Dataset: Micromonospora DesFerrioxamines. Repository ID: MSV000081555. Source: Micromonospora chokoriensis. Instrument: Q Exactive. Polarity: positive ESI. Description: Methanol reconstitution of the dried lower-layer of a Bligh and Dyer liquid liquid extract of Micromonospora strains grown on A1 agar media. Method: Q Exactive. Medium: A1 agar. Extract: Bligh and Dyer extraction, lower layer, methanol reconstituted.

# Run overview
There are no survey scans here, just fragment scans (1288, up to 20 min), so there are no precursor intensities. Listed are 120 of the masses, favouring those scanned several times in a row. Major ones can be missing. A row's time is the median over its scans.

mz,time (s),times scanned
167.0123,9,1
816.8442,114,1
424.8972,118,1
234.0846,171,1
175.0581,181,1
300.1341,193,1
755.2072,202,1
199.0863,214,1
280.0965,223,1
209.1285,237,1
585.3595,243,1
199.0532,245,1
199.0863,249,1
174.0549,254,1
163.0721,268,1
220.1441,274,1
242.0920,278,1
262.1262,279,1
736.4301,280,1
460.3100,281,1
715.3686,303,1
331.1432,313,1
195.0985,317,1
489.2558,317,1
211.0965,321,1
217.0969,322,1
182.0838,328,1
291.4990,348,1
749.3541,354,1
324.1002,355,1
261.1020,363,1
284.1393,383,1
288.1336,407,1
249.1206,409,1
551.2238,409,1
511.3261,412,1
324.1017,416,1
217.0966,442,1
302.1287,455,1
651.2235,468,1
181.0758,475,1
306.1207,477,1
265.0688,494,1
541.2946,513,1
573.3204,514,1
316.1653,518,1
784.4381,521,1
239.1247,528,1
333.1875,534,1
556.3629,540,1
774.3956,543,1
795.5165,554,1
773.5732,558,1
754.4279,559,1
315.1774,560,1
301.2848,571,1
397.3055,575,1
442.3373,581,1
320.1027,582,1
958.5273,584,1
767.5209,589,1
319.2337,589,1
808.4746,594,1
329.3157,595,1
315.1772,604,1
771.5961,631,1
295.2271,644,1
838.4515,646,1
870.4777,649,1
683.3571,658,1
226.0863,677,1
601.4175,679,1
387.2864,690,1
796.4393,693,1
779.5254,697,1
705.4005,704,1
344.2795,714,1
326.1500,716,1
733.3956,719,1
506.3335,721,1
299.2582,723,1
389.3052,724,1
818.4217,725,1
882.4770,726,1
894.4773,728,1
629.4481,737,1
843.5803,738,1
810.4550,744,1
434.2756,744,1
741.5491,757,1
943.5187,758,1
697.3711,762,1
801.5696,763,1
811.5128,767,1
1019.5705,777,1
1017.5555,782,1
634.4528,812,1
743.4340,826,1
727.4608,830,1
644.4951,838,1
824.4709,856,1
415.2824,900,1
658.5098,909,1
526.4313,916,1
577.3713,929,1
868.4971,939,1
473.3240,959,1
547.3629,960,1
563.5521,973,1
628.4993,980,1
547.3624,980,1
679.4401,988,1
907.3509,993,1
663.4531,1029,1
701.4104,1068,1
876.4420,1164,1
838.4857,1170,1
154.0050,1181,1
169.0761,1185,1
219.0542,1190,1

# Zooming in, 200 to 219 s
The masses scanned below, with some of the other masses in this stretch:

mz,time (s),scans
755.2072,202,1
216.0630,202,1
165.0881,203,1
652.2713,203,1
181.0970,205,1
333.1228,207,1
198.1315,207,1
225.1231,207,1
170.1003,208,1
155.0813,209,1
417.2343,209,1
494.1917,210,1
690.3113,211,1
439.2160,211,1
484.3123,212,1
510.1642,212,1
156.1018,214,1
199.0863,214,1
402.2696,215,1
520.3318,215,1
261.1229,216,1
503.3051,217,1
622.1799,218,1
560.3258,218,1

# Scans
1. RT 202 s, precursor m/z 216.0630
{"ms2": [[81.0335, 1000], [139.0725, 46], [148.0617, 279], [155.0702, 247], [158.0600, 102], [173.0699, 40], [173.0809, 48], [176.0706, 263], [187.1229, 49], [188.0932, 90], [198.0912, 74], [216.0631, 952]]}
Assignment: Ion C10H11NNaO3+, likely [M+Na]+ of C10H11NO3; structure open.
Possible structures for C10H11NO3 [M+Na]+ (probability):
  N-Benzoyl-DL-alanine, CC(NC(=O)c1ccccc1)C(=O)O (39%)
  not listed (61%)
Peak formulas, by exact mass:
  m/z 81.0335 C5H5O+
  m/z 158.0600 C10H8NO+
  m/z 176.0706 C10H10NO2+
  m/z 216.0631 C10H11NNaO3+ precursor

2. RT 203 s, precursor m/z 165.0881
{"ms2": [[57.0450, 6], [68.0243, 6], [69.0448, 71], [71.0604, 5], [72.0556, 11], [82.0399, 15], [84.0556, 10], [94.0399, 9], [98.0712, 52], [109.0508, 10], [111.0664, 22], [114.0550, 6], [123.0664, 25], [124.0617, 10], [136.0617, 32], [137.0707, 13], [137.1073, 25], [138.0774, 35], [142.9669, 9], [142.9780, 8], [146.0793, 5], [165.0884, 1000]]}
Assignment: Ion C6H9N6+, likely [M+H]+ of C6H8N6; structure open.
Peak formulas, by exact mass:
  m/z 57.0450 C2H5N2+
  m/z 69.0448 C3H5N2+
  m/z 71.0604 C3H7N2+
  m/z 82.0399 C3H4N3+
  m/z 84.0556 C3H6N3+
  m/z 94.0399 C4H4N3+
  m/z 98.0712 C4H8N3+
  m/z 109.0508 C4H5N4+
  m/z 111.0664 C4H7N4+
  m/z 123.0664 C5H7N4+
  m/z 136.0617 C5H6N5+
  m/z 138.0774 C5H8N5+
  m/z 165.0884 C6H9N6+ precursor

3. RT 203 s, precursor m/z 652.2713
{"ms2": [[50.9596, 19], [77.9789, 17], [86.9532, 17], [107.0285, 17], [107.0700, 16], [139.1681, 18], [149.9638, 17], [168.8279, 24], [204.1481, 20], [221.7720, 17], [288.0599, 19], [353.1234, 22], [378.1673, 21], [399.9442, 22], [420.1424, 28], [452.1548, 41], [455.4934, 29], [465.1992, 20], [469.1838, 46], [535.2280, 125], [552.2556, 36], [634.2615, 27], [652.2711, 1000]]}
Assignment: Precursor loses H2O to 634.2615. Low-mass fragments fit 107.0700 C4H11O3+. Formula candidates: C33H43NNaO11+, score 0.31.

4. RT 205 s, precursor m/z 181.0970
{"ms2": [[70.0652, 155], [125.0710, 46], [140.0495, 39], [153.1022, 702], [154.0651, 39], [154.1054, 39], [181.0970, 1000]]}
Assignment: Composition C9H13N2O2+; not identified further.
Peak formulas, by exact mass:
  m/z 70.0652 C4H8N+
  m/z 125.0710 C6H9N2O+
  m/z 153.1022 C8H13N2O+
  m/z 181.0970 C9H13N2O2+ precursor

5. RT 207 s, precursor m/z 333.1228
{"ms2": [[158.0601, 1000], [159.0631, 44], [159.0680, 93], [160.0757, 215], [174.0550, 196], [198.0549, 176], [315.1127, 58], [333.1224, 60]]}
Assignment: Ion C20H17N2O3+, likely [M+H]+ of C20H16N2O3; structure open.
Peak formulas, by exact mass:
  m/z 158.0601 C10H8NO+
  m/z 160.0757 C10H10NO+
  m/z 174.0550 C10H8NO2+
  m/z 198.0549 C12H8NO2+
  m/z 315.1127 C20H15N2O2+
  m/z 333.1224 C20H17N2O3+ precursor

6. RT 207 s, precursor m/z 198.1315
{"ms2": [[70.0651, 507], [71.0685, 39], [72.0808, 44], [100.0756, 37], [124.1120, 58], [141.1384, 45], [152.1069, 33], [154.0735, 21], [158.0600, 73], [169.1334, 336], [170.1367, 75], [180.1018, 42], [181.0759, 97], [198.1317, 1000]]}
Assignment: Low-mass fragments fit 124.1120 C8H14N+, 72.0808 C4H10N+, 70.0651 C4H8N+.

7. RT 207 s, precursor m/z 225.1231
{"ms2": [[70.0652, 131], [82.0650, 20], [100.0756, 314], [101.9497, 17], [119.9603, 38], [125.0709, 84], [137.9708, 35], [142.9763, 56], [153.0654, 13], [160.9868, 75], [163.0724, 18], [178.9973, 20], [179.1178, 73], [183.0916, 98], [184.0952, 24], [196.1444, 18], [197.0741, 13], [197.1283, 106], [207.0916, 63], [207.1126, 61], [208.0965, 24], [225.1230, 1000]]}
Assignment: Ion C11H17N2O3+, likely [M+H]+ of C11H16N2O3; structure open. Class: Carboxylic acids and derivatives.
Peak formulas, by exact mass:
  m/z 70.0652 C4H8N+
  m/z 82.0650 C5H8N+
  m/z 100.0756 C5H10NO+
  m/z 125.0709 C6H9N2O+
  m/z 153.0654 C7H9N2O2+
  m/z 179.1178 C10H15N2O+
  m/z 197.1283 C10H17N2O2+
  m/z 207.1126 C11H15N2O2+
  m/z 225.1230 C11H17N2O3+ precursor

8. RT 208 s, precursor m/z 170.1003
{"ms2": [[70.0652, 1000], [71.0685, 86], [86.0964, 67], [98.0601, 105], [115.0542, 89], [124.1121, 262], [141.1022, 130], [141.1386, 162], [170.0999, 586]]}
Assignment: [M+H]+ of C8H12N2O2; best candidate, uncertain: Cyclo(-Ala-Pro), CC1N=C(O)C2CCCN2C1=O. The selected precursor is its M+1 isotope peak.

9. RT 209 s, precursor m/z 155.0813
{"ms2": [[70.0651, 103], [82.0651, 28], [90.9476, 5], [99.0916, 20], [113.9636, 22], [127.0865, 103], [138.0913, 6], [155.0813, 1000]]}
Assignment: Tentatively Cyclo-prolylglycine, O=C1NCC(=O)N2CCCC12 or a related isomer (C7H10N2O2, [M+H]+). Class: Carboxylic acids and derivatives.
Peak formulas, by exact mass:
  m/z 70.0651 C4H8N+
  m/z 82.0651 C5H8N+
  m/z 99.0916 C5H11N2+
  m/z 127.0865 C6H11N2O+
  m/z 155.0813 C7H11N2O2+ precursor

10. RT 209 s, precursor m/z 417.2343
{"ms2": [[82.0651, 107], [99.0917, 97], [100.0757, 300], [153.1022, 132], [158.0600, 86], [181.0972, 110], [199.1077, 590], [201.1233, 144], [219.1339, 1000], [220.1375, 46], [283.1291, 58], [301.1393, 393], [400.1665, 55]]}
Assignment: Ion C18H33N4O7+, likely [M+H]+ of C18H32N4O7; structure open.
Peak formulas, by exact mass:
  m/z 82.0651 C5H8N+
  m/z 99.0917 C5H11N2+
  m/z 100.0757 C5H10NO+
  m/z 153.1022 C8H13N2O+
  m/z 158.0600 C10H8NO+
  m/z 181.0972 C9H13N2O2+
  m/z 199.1077 C9H15N2O3+
  m/z 201.1233 C9H17N2O3+
  m/z 219.1339 C9H19N2O4+
  m/z 283.1291 C13H19N2O5+
  m/z 301.1393 C13H21N2O6+

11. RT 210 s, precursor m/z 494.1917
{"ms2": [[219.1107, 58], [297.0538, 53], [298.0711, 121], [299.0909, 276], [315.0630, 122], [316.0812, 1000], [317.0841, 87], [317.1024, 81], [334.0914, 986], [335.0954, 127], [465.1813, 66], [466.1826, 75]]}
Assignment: Formula candidates: C26H28N3O7+, score 0.40.

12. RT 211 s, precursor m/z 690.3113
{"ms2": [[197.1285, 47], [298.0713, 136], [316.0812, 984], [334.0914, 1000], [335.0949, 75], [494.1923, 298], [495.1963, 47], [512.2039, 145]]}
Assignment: Best ion formula, uncertain: C35H48NO13+.
Peak formulas, by exact mass:
  m/z 298.0713 C16H12NO5+
  m/z 316.0812 C16H14NO6+
  m/z 334.0914 C16H16NO7+
  m/z 494.1923 C28H30O8+•
  m/z 512.2039 C28H32O9+•

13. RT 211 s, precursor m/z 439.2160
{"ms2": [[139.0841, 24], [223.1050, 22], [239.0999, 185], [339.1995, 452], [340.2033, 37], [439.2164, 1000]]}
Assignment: Elutes with scan 10, and the two masses fit one molecule, C18H32N4O7, as [M+H]+ there and [M+Na]+ here. So this ion is probably C18H32N4NaO7+.
Peak formulas, by exact mass:
  m/z 139.0841 C5H12N2NaO+
  m/z 223.1050 C9H16N2NaO3+
  m/z 239.0999 C9H16N2NaO4+
  m/z 339.1995 C14H28N4NaO4+
  m/z 439.2164 C18H32N4NaO7+ precursor

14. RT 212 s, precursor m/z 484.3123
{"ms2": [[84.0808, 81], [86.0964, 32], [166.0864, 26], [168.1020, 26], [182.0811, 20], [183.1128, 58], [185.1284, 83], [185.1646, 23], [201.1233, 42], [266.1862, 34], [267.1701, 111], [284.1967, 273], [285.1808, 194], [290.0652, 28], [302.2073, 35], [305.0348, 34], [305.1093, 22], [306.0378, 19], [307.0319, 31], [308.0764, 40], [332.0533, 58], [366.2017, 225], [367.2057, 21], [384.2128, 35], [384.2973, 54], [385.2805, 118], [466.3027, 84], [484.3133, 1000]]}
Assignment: Ion C23H42N5O6+, likely [M+H]+ of C23H41N5O6; structure open.
Peak formulas, by exact mass:
  m/z 84.0808 C5H10N+
  m/z 86.0964 C5H12N+
  m/z 166.0864 C9H12NO2+
  m/z 168.1020 C9H14NO2+
  m/z 182.0811 C9H12NO3+
  m/z 183.1128 C9H15N2O2+
  m/z 185.1284 C9H17N2O2+
  m/z 185.1646 C10H21N2O+
  m/z 201.1233 C9H17N2O3+
  m/z 266.1862 C14H24N3O2+
  m/z 267.1701 C14H23N2O3+
  m/z 284.1967 C14H26N3O3+
  m/z 285.1808 C14H25N2O4+
  m/z 302.2073 C14H28N3O4+
  m/z 366.2017 C18H28N3O5+
  m/z 384.2128 C18H30N3O6+
  m/z 384.2973 C19H38N5O3+
  m/z 385.2805 C19H37N4O4+
  m/z 466.3027 C23H40N5O5+
  m/z 484.3133 C23H42N5O6+ precursor

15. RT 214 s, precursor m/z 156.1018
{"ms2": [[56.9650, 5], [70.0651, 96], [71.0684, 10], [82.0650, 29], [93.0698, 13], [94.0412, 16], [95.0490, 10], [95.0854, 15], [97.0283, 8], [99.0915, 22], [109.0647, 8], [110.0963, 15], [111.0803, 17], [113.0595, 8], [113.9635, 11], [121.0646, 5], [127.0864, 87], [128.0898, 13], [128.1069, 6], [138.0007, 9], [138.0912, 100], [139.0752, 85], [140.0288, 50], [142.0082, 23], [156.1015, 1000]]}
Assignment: Ion C8H14NO2+, likely [M+H]+ of C8H13NO2; structure open.
Peak formulas, by exact mass:
  m/z 70.0651 C4H8N+
  m/z 82.0650 C5H8N+
  m/z 93.0698 C7H9+
  m/z 94.0412 C6H6O+•
  m/z 95.0490 C6H7O+
  m/z 95.0854 C7H11+
  m/z 97.0283 C5H5O2+
  m/z 109.0647 C7H9O+
  m/z 110.0963 C7H12N+
  m/z 111.0803 C7H11O+
  m/z 113.0595 C6H9O2+
  m/z 121.0646 C8H9O+
  m/z 128.1069 C7H14NO+
  m/z 138.0912 C8H12NO+
  m/z 139.0752 C8H11O2+
  m/z 156.1015 C8H14NO2+ precursor

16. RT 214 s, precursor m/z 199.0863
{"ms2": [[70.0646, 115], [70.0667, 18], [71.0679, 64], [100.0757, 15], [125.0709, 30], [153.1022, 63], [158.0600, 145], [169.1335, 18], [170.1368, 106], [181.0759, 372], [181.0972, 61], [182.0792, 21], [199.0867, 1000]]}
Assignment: Composition C12H11N2O+; not identified further.
Peak formulas, by exact mass:
  m/z 158.0600 C10H8NO+
  m/z 181.0759 C12H9N2+
  m/z 199.0867 C12H11N2O+ precursor

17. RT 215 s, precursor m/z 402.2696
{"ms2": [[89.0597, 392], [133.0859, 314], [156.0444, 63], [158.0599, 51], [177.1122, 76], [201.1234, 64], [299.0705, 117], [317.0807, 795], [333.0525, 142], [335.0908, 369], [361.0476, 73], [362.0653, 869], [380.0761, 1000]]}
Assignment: Low-mass fragments fit 133.0859 C6H13O3+, 89.0597 C4H9O2+.

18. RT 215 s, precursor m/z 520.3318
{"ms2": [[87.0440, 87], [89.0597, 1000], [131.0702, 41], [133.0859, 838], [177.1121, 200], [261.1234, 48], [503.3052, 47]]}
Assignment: [M+NH4]+, C22H46O12, OCCOCCOCCOCCOCCOCCOCCOCCOCCOCCOCCO, undecaethylene glycol [level 2]. (Organic oxygen compounds / Organooxygen compounds).
Peak formulas, by exact mass:
  m/z 87.0440 C4H7O2+
  m/z 89.0597 C4H9O2+
  m/z 131.0702 C6H11O3+
  m/z 133.0859 C6H13O3+
  m/z 177.1121 C8H17O4+
  m/z 503.3052 C22H47O12+

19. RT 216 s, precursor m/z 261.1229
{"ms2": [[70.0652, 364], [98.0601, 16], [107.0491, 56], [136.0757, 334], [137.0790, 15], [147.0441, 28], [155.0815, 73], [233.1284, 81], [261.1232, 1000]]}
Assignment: Putatively cyclo(tyrosyl-prolyl) (C14H16N2O3, [M+H]+): O=C1C(Cc2ccc(O)cc2)N=C(O)C2CCCN12. Compound class: Organic acids and derivatives > Carboxylic acids and derivatives.
Peak formulas, by exact mass:
  m/z 70.0652 C4H8N+ pyrrolinium (proline/pyrrolidine immonium)
  m/z 98.0601 C5H8NO+
  m/z 107.0491 C7H7O+ hydroxybenzyl
  m/z 136.0757 C8H10NO+ tyrosine immonium
  m/z 147.0441 C9H7O2+
  m/z 155.0815 C7H11N2O2+
  m/z 233.1284 C13H17N2O2+
  m/z 261.1232 C14H17N2O3+ precursor

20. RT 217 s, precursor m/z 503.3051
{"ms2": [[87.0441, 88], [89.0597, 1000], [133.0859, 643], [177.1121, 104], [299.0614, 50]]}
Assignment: Comes out with scan 18, and the two masses fit one molecule, C22H46O12, as [M+NH4]+ there and [M+H]+ here. Putatively undecaethylene glycol (C22H46O12, [M+H]+): OCCOCCOCCOCCOCCOCCOCCOCCOCCOCCOCCO. Compound class: Organic oxygen compounds > Organooxygen compounds.
Peak formulas, by exact mass:
  m/z 87.0441 C4H7O2+
  m/z 89.0597 C4H9O2+
  m/z 133.0859 C6H13O3+
  m/z 177.1121 C8H17O4+

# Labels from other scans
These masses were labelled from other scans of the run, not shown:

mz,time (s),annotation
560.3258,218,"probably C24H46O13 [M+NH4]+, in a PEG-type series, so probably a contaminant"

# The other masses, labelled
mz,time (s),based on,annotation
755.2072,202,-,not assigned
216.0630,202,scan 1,probably C10H11NO3 [M+Na]+
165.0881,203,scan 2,probably C6H8N6 [M+H]+
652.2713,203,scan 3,not assigned
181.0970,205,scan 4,C9H13N2O2+
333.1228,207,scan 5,probably C20H16N2O3 [M+H]+
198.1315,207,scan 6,not assigned
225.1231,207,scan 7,probably C11H16N2O3 [M+H]+
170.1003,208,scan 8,perhaps an isotope peak of C8H13N2O2+
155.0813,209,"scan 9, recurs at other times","tentatively Cyclo-prolylglycine or an isomer, C7H10N2O2 [M+H]+ (perhaps background, or a peak's tail)"
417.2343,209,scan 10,probably C18H32N4O7 [M+H]+
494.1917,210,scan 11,not assigned
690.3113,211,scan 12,tentatively C35H48NO13+
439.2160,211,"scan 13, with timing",probably [M+Na]+ of the molecule that gives 417.2343 (C18H32N4O7)
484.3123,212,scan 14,probably C23H41N5O6 [M+H]+
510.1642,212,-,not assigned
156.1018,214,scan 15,probably C8H13NO2 [M+H]+
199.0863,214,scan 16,C12H11N2O+
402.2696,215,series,"probably an ethoxylated polymer, in a series 44.026 Da apart in neutral mass"
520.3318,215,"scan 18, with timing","probably [M+NH4]+ of the molecule that gives 503.3051 (putatively undecaethylene glycol), usually a lab contaminant"
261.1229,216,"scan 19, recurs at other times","putatively cyclo(tyrosyl-prolyl), C14H16N2O3 [M+H]+ (perhaps background, or a peak's tail)"
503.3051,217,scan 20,"putatively undecaethylene glycol, C22H46O12 [M+H]+, usually a lab contaminant"
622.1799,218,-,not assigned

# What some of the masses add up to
- At 209 s, 2 masses probably come from one molecule, C18H32N4O7: 417.2343 [M+H]+ and 439.2160 [M+Na]+.
- At 217 s, 2 masses probably come from one molecule, putatively undecaethylene glycol (C22H46O12), usually a lab contaminant: 503.3051 [M+H]+ and 520.3318 [M+NH4]+.